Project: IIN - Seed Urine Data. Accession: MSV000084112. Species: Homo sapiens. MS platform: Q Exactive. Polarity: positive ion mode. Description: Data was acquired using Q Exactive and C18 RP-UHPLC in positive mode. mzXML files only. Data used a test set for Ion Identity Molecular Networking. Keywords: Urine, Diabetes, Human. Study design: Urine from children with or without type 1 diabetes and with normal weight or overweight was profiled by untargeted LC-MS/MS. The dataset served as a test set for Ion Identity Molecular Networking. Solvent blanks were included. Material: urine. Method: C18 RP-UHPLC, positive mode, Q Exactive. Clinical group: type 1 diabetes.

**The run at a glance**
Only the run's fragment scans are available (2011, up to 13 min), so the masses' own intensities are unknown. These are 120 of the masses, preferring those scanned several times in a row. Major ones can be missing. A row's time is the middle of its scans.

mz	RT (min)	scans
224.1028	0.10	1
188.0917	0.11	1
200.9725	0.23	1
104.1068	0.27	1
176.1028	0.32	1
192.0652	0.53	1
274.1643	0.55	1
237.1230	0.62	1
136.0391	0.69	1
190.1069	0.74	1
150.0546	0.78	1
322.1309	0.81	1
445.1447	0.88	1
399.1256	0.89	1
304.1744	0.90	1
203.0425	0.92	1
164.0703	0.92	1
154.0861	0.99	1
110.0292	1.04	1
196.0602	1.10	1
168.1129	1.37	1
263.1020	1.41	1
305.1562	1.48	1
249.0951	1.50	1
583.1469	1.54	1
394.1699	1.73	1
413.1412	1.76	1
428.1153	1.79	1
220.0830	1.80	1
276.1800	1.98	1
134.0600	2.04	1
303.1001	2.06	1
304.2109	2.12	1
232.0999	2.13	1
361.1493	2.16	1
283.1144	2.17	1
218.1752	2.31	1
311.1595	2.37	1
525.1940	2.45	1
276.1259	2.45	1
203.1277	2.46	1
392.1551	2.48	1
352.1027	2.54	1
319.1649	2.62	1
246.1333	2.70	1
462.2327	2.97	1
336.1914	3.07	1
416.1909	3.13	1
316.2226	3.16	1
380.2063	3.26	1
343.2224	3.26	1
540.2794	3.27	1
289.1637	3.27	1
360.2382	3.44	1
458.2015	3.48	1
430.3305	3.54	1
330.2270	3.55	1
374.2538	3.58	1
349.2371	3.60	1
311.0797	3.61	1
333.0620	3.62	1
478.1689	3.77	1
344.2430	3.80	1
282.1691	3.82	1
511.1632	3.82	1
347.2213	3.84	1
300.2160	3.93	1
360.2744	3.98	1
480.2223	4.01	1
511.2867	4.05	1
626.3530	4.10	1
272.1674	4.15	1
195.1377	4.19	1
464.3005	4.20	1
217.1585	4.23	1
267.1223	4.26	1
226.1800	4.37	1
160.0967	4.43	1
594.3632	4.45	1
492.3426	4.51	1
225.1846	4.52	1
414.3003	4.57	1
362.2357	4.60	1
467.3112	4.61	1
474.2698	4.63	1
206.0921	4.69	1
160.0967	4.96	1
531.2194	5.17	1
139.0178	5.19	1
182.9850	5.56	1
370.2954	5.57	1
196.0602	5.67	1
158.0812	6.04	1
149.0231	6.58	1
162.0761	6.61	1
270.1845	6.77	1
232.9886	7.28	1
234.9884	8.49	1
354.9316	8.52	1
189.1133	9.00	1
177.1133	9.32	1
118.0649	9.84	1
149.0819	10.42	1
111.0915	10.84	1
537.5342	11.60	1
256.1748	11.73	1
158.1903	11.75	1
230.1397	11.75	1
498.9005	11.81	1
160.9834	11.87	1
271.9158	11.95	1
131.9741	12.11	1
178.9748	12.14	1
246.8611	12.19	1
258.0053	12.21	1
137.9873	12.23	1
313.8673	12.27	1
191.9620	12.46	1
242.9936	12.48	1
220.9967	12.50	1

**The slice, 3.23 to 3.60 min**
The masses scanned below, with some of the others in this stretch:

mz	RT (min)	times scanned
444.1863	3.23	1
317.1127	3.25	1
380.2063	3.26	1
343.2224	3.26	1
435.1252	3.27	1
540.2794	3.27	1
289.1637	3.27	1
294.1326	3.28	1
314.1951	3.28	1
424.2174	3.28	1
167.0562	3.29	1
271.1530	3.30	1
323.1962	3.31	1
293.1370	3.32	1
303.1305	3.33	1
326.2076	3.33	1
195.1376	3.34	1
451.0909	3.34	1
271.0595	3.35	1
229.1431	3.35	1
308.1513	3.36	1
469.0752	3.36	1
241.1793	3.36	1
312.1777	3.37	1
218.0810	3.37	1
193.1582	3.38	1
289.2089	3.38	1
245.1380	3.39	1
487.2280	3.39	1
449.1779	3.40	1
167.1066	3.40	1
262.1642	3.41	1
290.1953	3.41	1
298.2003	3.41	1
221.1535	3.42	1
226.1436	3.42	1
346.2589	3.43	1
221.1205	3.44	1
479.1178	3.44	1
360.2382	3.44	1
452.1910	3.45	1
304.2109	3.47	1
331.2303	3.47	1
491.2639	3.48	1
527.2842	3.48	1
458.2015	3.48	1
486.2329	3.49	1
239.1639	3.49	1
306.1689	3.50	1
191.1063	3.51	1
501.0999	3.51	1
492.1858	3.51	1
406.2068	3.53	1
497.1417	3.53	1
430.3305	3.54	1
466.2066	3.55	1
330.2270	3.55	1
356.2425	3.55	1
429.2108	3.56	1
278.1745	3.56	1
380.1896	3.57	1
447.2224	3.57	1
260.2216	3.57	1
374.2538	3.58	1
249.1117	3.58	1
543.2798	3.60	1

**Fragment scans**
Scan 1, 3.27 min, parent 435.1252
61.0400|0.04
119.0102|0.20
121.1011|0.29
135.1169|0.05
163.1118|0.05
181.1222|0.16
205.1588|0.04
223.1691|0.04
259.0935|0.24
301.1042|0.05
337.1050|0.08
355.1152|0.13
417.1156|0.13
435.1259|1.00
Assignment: Formula candidates: C19H24NaO10+, score 0.88. If right, neutral C19H24O10, [M+Na]+. Assuming C19H24NaO10+: fragment formulas: 417.1156 C19H22NaO9+, 355.1152 C18H20NaO6+, 301.1042 C15H18NaO5+, 259.0935 C13H16NaO4+, 205.1588 C14H21O+, 181.1222 C11H17O2+, 163.1118 C11H15O+, 135.1169 C10H15+, 121.1011 C9H13+, 119.0102 C5H4NaO2+. Neutral losses: H2O to 417.1156, C6H8O6 to 259.0935.

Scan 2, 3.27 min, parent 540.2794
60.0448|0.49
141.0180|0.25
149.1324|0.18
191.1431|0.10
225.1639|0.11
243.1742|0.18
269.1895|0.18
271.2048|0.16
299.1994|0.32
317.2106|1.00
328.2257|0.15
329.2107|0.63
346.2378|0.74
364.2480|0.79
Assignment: Best ion formula, uncertain: C27H42NO10+.
Assigned peaks: 60.0448 C2H6NO+; 141.0180 C6H5O4+; 149.1324 C11H17+; 191.1431 C13H19O+; 225.1639 C17H21+; 243.1742 C17H23O+; 269.1895 C19H25O+; 271.2048 C19H27O+; 299.1994 C20H27O2+; 317.2106 C20H29O3+; 328.2257 C21H30NO2+; 329.2107 C21H29O3+; 346.2378 C21H32NO3+ (C6H10O7 lost); 364.2480 C21H34NO4+ (C6H8O6 lost)

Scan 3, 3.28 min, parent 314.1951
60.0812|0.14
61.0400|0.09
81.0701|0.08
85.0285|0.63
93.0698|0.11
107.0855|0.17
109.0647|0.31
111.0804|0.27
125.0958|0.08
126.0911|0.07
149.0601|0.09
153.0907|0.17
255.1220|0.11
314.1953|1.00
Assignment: Fragments are those of a acylcarnitine. Mass fits CAR 9:2;O, C16H27NO5, as [M+H]+.
Assigned peaks: 60.0812 C3H10N+; 81.0701 C6H9+; 85.0285 C4H5O2+; 93.0698 C7H9+; 107.0855 C8H11+; 109.0647 C7H9O+; 111.0804 C7H11O+; 125.0958 C8H13O+ (C8H15NO4 lost); 126.0911 C7H12NO+ (C9H16O4 lost); 149.0601 C9H9O2+; 153.0907 C9H13O2+ (C7H15NO3 lost); 255.1220 C13H19O5+ (C3H9N lost); 314.1953 precursor

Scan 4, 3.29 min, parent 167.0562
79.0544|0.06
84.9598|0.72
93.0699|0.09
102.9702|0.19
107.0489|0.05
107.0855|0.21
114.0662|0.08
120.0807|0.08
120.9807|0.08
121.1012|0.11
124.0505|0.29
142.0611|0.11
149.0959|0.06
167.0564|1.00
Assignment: C6H7N4O2+; most likely C6H6N4O2 as [M+H]+. No structure assigned. Some main peaks are unassigned, so the spectrum may be mixed.

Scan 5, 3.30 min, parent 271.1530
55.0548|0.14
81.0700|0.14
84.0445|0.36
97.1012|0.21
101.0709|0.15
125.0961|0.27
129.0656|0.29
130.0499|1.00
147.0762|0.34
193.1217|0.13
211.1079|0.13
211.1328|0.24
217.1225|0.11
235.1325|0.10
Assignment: Ion formula C14H23O5+; adduct and structure open. This ion alone may not settle the call. Some main peaks are unassigned, so the spectrum may be mixed.

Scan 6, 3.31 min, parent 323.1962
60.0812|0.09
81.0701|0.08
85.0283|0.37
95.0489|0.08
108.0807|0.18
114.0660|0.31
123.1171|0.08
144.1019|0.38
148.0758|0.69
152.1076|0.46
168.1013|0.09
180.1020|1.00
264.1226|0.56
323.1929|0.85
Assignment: Formula candidates: C17H27N2O4+, score 0.53. Assuming C17H27N2O4+: fragment formulas: 264.1226 C14H18NO4+, 180.1020 C10H14NO2+, 168.1013 C9H14NO2+, 152.1076 C9H14NO+, 148.0758 C9H10NO+, 144.1019 C7H14NO2+, 123.1171 C9H15+, 108.0807 C7H10N+, 95.0489 C6H7O+, 85.0283 C4H5O2+, 81.0701 C6H9+, 60.0812 C3H10N+. Neutral losses: C3H9N to 264.1226.

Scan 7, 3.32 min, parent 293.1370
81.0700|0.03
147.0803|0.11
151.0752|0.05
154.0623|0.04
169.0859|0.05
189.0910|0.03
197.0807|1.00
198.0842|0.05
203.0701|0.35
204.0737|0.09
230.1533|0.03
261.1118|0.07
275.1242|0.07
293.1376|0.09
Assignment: Best ion formula, uncertain: C16H21O5+. This scan alone may not settle the call.
Assigned peaks: 147.0803 C10H11O+ (C6H10O4 lost); 151.0752 C9H11O2+ (C7H10O3 lost); 169.0859 C9H13O3+ (C7H8O2 lost); 197.0807 C10H13O4+ (C6H8O lost); 203.0701 C12H11O3+ (C4H10O2 lost); 261.1118 C15H17O4+ (CH4O lost); 293.1376 precursor

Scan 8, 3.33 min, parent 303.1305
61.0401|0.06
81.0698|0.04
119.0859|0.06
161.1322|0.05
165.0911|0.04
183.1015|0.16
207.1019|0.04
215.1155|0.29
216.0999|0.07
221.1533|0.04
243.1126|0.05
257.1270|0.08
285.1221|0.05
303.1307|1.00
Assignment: Best ion formula, uncertain: C14H20N2NaO4+. This ion alone may not settle the call.
Assigned peaks: 81.0698 C6H9+; 119.0859 C9H11+ (C5H9N2NaO4 lost); 161.1322 C12H17+ (C2H3N2NaO4 lost); 165.0911 C10H13O2+ (C4H7N2NaO2 lost); 183.1015 C10H15O3+ (C4H5N2NaO lost); 207.1019 C12H15O3+ (C2H5N2NaO lost); 215.1155 C11H16N2NaO+ (C3H4O3 lost); 216.0999 C11H15NNaO2+ (C3H5NO2 lost); 243.1126 C14H15N2O2+; 257.1270 C13H18N2NaO2+ (CH2O2 lost); 285.1221 C14H18N2NaO3+ (H2O lost); 303.1307 precursor

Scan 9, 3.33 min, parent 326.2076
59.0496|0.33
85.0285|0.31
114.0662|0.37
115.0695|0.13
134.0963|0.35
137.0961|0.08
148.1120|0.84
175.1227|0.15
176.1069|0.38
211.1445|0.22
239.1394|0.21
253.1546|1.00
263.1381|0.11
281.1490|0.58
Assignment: Best ion formula, uncertain: C16H28N3O4+.
Assigned peaks: 59.0496 C3H7O+; 85.0285 C4H5O2+; 114.0662 C4H8N3O+; 134.0963 C9H12N+ (C7H16N2O4 lost); 137.0961 C9H13O+ (C7H15N3O3 lost); 148.1120 C10H14N+ (C6H14N2O4 lost); 175.1227 C11H15N2+ (C5H13NO4 lost); 176.1069 C11H14NO+ (C5H14N2O3 lost); 211.1445 C11H19N2O2+ (C5H9NO2 lost); 239.1394 C12H19N2O3+ (C4H9NO lost); 253.1546 C13H21N2O3+ (C3H7NO lost); 263.1381 C14H19N2O3+; 281.1490 C14H21N2O4+ (C2H7N lost)

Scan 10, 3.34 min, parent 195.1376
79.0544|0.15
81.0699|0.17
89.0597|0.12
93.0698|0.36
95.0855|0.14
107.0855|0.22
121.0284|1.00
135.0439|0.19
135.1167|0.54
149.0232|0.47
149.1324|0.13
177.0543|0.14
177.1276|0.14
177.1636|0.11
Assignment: Neutral losses: H2O to 177.1276, CH2O2 to 149.1324, C2H4O2 to 135.1167. Small ions: 149.1324 C11H17+, 135.1167 C10H15+, 107.0855 C8H11+, 95.0855 C7H11+, 93.0698 C7H9+, 89.0597 C4H9O2+, 81.0699 C6H9+, 79.0544 C6H7+.

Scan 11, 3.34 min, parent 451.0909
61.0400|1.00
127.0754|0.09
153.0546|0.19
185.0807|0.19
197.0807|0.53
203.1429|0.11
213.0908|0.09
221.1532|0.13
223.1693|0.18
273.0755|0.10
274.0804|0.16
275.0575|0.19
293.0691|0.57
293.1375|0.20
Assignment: Small ions: 153.0546 C8H9O3+, 127.0754 C7H11O2+.

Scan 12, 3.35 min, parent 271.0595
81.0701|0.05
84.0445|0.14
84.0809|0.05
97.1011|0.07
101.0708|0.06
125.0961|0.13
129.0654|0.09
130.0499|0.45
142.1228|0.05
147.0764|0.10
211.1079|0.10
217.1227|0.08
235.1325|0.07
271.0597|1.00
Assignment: Small ions: 147.0764 C5H11N2O3+, 130.0499 C5H8NO3+, 129.0654 C5H9N2O2+, 101.0708 C4H9N2O+, 84.0809 C5H10N+, 84.0445 C4H6NO+, 81.0701 C6H9+.

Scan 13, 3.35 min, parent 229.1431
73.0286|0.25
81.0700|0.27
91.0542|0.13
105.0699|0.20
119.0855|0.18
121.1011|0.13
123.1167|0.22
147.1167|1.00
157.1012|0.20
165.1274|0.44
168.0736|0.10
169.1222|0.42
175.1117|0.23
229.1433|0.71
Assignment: Probably FA 12:2;O2, C12H20O4, as [M+H]+.
Assigned peaks: 73.0286 C3H5O2+ (C9H16O2 lost); 81.0700 C6H9+ (C6H12O4 lost); 91.0542 C7H7+; 105.0699 C8H9+; 119.0855 C9H11+; 121.1011 C9H13+ (C3H8O4 lost); 123.1167 C9H15+ (C3H6O4 lost); 147.1167 C11H15+; 157.1012 C12H13+; 165.1274 C11H17O+ (CH2O2 + H2O lost); 169.1222 C10H17O2+ (C2H4O2 lost); 175.1117 C12H15O+ (3 H2O lost); 229.1433 precursor

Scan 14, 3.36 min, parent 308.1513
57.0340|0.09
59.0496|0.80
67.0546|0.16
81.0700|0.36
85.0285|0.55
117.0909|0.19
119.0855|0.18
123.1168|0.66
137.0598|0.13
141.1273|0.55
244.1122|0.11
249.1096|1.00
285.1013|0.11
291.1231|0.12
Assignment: Ion formula C13H26NO5S+; adduct and structure open. This scan alone may not settle the call.
Assigned peaks: 57.0340 C3H5O+; 59.0496 C3H7O+; 67.0546 C5H7+; 81.0700 C6H9+; 85.0285 C4H5O2+; 117.0909 C6H13O2+ (C7H13NO3S lost); 119.0855 C9H11+; 123.1168 C9H15+ (C4H11NO5S lost); 137.0598 C8H9O2+; 141.1273 C9H17O+ (C4H9NO4S lost)

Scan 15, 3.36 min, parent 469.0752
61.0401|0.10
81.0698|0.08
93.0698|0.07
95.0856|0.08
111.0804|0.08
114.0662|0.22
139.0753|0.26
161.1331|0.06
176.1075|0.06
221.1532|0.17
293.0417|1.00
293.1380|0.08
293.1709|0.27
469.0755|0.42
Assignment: Best ion formula, uncertain: C21H18NaO11+. This ion alone may not settle the call.
Assigned peaks: 81.0698 C6H9+; 93.0698 C7H9+; 95.0856 C7H11+; 111.0804 C7H11O+; 139.0753 C8H11O2+; 293.0417 C15H10NaO5+ (C6H8O6 lost); 469.0755 precursor

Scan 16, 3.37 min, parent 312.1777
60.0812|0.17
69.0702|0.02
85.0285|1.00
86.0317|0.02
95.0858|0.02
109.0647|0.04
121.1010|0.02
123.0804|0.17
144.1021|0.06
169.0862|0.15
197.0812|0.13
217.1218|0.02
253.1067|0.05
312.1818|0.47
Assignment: Best ion formula, uncertain: C16H26NO5+.
Assigned peaks: 60.0812 C3H10N+; 85.0285 C4H5O2+; 109.0647 C7H9O+; 123.0804 C8H11O+ (C8H15NO4 lost); 144.1021 C7H14NO2+ (C9H12O3 lost); 169.0862 C9H13O3+ (C7H13NO2 lost); 197.0812 C10H13O4+ (C6H13NO lost); 253.1067 C13H17O5+ (C3H9N lost); 312.1818 precursor

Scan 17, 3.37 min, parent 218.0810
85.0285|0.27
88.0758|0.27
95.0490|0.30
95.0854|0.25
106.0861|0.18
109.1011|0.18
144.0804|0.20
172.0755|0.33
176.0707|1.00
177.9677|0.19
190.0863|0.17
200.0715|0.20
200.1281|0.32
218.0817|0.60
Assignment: Ion formula C12H12NO3+; adduct and structure open.
Assigned peaks: 85.0285 C4H5O2+ (C8H7NO lost); 95.0490 C6H7O+ (C6H5NO2 lost); 144.0804 C10H10N+ (C2H2O3 lost); 172.0755 C11H10NO+ (CH2O2 lost); 176.0707 C10H10NO2+ (C2H2O lost); 190.0863 C11H12NO2+ (CO lost); 200.0715 C12H10NO2+ (H2O lost); 218.0817 precursor

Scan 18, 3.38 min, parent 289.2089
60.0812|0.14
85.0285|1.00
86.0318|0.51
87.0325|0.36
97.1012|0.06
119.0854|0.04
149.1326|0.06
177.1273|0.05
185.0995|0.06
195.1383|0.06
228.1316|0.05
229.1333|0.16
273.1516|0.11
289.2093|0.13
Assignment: Small ions: 85.0285 C4H5O2+, 60.0812 C3H10N+.

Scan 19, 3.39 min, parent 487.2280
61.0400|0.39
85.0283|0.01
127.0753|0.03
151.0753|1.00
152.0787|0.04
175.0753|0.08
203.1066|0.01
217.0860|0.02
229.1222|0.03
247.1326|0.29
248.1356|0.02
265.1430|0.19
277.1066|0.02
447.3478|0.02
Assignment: Best ion formula, uncertain: C22H35N2O10+. This ion alone may not settle the call.
Assigned peaks: 151.0753 C9H11O2+; 175.0753 C11H11O2+; 247.1326 C15H19O3+; 265.1430 C15H21O4+

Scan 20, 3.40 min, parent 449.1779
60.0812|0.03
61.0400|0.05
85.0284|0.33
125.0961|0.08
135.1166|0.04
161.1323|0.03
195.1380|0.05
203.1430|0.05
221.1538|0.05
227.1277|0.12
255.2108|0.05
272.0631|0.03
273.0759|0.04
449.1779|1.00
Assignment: C21H30NaO9+; most likely C21H30O9 as [M+Na]+. No structure assigned. This ion alone may not settle the call.
Assigned peaks: 85.0284 C4H5O2+; 125.0961 C8H13O+; 135.1166 C10H15+; 161.1323 C12H17+; 195.1380 C12H19O2+; 203.1430 C14H19O+; 221.1538 C14H21O2+; 227.1277 C12H19O4+; 449.1779 precursor

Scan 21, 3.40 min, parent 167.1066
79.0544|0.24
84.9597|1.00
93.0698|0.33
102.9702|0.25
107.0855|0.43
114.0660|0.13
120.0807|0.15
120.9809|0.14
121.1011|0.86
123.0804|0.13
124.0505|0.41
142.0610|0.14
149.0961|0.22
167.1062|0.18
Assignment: Neutral losses: H2O to 149.0961, CH2O2 to 121.1011, C2H4O2 to 107.0855. Small ions: 149.0961 C10H13O+, 124.0505 C5H6N3O+, 123.0804 C8H11O+, 121.1011 C9H13+, 120.0807 C8H10N+, 114.0660 C4H8N3O+, 107.0855 C8H11+, 93.0698 C7H9+, 79.0544 C6H7+.

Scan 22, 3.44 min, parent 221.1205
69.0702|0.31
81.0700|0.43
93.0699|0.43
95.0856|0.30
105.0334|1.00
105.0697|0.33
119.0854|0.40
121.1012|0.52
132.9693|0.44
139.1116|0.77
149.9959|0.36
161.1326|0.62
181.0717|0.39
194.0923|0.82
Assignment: Best ion formula, uncertain: C10H21O3S+. This ion alone may not settle the call.

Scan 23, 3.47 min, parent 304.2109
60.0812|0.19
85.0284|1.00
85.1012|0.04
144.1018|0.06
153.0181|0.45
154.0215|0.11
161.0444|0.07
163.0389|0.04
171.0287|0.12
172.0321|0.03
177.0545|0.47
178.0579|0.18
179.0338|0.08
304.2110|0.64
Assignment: Fragments are those of a acylcarnitine. Mass fits CAR 8:0;O, C15H29NO5, as [M+H]+. Only the carbons, unsaturation and extra oxygens of the chain are known.
Assigned peaks: 60.0812 C3H10N+; 85.0284 C4H5O2+; 85.1012 C6H13+; 144.1018 C7H14NO2+ (C8H16O3 lost); 161.0444 C6H9O5+ (C9H21N lost); 304.2110 precursor

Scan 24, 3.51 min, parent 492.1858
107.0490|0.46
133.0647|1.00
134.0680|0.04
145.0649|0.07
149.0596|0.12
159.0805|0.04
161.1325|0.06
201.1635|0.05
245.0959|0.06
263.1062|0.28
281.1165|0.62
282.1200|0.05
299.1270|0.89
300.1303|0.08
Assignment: Tentatively Enterolactone 3''-glucuronide, O=C1OCC(Cc2cccc(OC3OC(C(=O)O)C(O)C(O)C3O)c2)C1Cc1cccc(O)c1 or a related isomer (C24H26O10, [M+NH4]+). Class: Lignan glycosides.
Assigned peaks: 107.0490 C7H7O+; 133.0647 C9H9O+; 145.0649 C10H9O+; 149.0596 C9H9O2+; 161.1325 C12H17+; 201.1635 C15H21+; 245.0959 C18H13O+; 263.1062 C18H15O2+; 281.1165 C18H17O3+; 299.1270 C18H19O4+ (C6H11NO6 lost)
Possible structures for C24H26O10 [M+NH4]+ (probability): Enterolactone 3''-glucuronide, O=C1OCC(Cc2cccc(OC3OC(C(=O)O)C(O)C(O)C3O)c2)C1Cc1cccc(O)c1, p=0.26; Enterolactone 3'-glucuronide, O=C1OCC(Cc2cccc(O)c2)C1Cc1cccc(OC2OC(C(=O)O)C(O)C(O)C2O)c1, p=0.24; not listed, p=0.50

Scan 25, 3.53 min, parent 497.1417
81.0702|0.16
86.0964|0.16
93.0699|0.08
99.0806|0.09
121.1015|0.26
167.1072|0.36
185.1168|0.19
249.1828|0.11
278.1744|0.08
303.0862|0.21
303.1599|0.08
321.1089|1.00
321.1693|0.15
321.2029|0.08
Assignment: Appears at about the same time as scan 24, and the two masses fit one molecule, C24H26O10, as [M+NH4]+ there and [M+Na]+ here. From this scan alone: Neutral losses: C6H8O6 to 321.1089. Small ions: 167.1072 C10H15O2+, 121.1015 C9H13+, 99.0806 C6H11O+, 93.0699 C7H9+, 86.0964 C5H12N+, 81.0702 C6H9+.

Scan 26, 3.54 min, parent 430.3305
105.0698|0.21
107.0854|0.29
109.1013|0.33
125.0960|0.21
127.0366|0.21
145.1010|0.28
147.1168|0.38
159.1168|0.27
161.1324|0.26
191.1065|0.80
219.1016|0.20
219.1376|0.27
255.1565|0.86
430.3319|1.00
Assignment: Best ion formula, uncertain: C27H44NO3+.
Assigned peaks: 105.0698 C8H9+; 107.0854 C8H11+; 109.1013 C8H13+; 125.0960 C8H13O+; 145.1010 C11H13+; 147.1168 C11H15+; 159.1168 C12H15+; 161.1324 C12H17+; 191.1065 C12H15O2+; 219.1016 C13H15O3+; 219.1376 C14H19O2+; 430.3319 precursor

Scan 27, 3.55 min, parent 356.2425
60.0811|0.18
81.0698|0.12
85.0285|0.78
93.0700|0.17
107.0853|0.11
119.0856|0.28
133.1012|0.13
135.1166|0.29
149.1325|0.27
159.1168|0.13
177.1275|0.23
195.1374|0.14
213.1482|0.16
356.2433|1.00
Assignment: Fragments are those of a acylcarnitine. Mass fits CAR 12:2;O, C19H33NO5, as [M+H]+. Only the carbons, unsaturation and extra oxygens of the chain are known.
Assigned peaks: 60.0811 C3H10N+; 81.0698 C6H9+; 85.0285 C4H5O2+; 93.0700 C7H9+; 107.0853 C8H11+; 119.0856 C9H11+; 133.1012 C10H13+; 135.1166 C10H15+; 149.1325 C11H17+; 159.1168 C12H15+; 177.1275 C12H17O+ (C7H17NO4 lost); 195.1374 C12H19O2+ (C7H15NO3 lost); 213.1482 C12H21O3+ (C7H13NO2 lost); 356.2433 precursor

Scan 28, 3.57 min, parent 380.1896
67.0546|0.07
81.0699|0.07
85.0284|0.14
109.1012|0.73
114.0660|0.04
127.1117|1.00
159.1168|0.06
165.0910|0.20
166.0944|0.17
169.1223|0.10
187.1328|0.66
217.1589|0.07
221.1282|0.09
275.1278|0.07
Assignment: C16H30NO9+; most likely C16H26O9 as [M+NH4]+. No structure assigned.
Assigned peaks: 67.0546 C5H7+; 81.0699 C6H9+; 85.0284 C4H5O2+; 109.1012 C8H13+; 127.1117 C8H15O+; 159.1168 C12H15+; 165.0910 C10H13O2+; 169.1223 C10H17O2+; 187.1328 C10H19O3+ (C6H11NO6 lost); 217.1589 C15H21O+

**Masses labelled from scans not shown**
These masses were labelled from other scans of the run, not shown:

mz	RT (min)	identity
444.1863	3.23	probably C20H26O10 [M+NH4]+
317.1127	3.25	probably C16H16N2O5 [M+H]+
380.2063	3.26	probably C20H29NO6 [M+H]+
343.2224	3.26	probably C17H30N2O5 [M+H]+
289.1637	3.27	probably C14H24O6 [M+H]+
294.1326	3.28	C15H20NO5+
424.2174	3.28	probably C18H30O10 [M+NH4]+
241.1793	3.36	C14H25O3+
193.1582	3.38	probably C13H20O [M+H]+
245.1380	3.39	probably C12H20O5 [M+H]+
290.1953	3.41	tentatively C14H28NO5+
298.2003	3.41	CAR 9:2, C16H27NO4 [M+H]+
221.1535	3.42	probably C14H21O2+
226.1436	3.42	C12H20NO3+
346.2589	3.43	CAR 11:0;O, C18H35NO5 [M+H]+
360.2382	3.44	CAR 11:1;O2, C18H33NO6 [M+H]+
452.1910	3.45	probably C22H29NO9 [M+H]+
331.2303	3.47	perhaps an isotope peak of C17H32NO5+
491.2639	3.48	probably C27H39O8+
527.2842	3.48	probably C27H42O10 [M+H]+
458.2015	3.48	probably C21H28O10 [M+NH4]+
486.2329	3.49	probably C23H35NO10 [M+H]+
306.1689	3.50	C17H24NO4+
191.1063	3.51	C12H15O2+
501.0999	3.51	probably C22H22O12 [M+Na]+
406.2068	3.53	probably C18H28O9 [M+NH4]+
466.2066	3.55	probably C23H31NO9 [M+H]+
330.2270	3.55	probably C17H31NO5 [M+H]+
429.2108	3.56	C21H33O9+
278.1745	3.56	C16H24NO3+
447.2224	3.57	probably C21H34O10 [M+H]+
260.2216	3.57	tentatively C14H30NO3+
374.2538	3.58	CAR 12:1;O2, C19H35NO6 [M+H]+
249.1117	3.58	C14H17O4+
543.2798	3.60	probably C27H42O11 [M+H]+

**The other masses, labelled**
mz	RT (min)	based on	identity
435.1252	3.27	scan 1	unknown
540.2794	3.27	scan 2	tentatively C27H42NO10+
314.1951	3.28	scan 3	CAR 9:2;O, C16H27NO5 [M+H]+
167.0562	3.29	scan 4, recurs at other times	probably C6H6N4O2 [M+H]+ (the spectrum may be mixed) (perhaps background, or a peak's tail)
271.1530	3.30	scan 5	probably C14H23O5+ (the spectrum may be mixed)
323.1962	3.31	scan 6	unknown
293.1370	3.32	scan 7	tentatively C16H21O5+
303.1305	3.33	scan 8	tentatively C14H20N2NaO4+
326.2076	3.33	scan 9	tentatively C16H28N3O4+
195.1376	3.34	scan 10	unknown
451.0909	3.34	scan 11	unknown
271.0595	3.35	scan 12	unknown
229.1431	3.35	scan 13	likely FA 12:2;O2, C12H20O4 [M+H]+
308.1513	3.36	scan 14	probably C13H26NO5S+
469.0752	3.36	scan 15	tentatively C21H18NaO11+
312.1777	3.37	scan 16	tentatively C16H26NO5+
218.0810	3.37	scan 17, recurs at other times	C12H12NO3+ (perhaps background, or a peak's tail)
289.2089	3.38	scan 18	unknown
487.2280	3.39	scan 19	tentatively C22H35N2O10+
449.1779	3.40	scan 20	probably C21H30O9 [M+Na]+
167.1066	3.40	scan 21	unknown
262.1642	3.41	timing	probably [M+NH4]+ of the molecule that gives 245.1380 (C12H20O5)
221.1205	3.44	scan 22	tentatively C10H21O3S+
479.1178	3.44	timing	probably [M+H]+ of the molecule that gives 501.0999 (C22H22O12)
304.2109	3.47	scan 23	CAR 8:0;O, C15H29NO5 [M+H]+
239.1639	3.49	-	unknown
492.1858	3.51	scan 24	tentatively Enterolactone 3''-glucuronide or an isomer, C24H26O10 [M+NH4]+
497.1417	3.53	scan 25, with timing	probably [M+Na]+ of the molecule that gives 492.1858 (tentatively Enterolactone 3''-glucuronide or an isomer)
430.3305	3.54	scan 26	tentatively C27H44NO3+
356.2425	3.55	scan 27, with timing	CAR 12:2;O, C19H33NO5 [M+H]+, though it may just be [M+H-H2O]+ of the molecule that gives 374.2538 (CAR 12:1;O2)
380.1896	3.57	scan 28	probably C16H26O9 [M+NH4]+

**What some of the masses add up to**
- At 3.39 min, 2 masses probably come from one molecule, C12H20O5: 245.1380 [M+H]+ and 262.1642 [M+NH4]+.
- At 3.51 min, 2 masses probably come from one molecule, C22H22O12: 501.0999 [M+Na]+ and 479.1178 [M+H]+.
- At 3.51 min, 2 masses probably come from one molecule, tentatively Enterolactone 3''-glucuronide or an isomer (C24H26O10): 492.1858 [M+NH4]+ and 497.1417 [M+Na]+.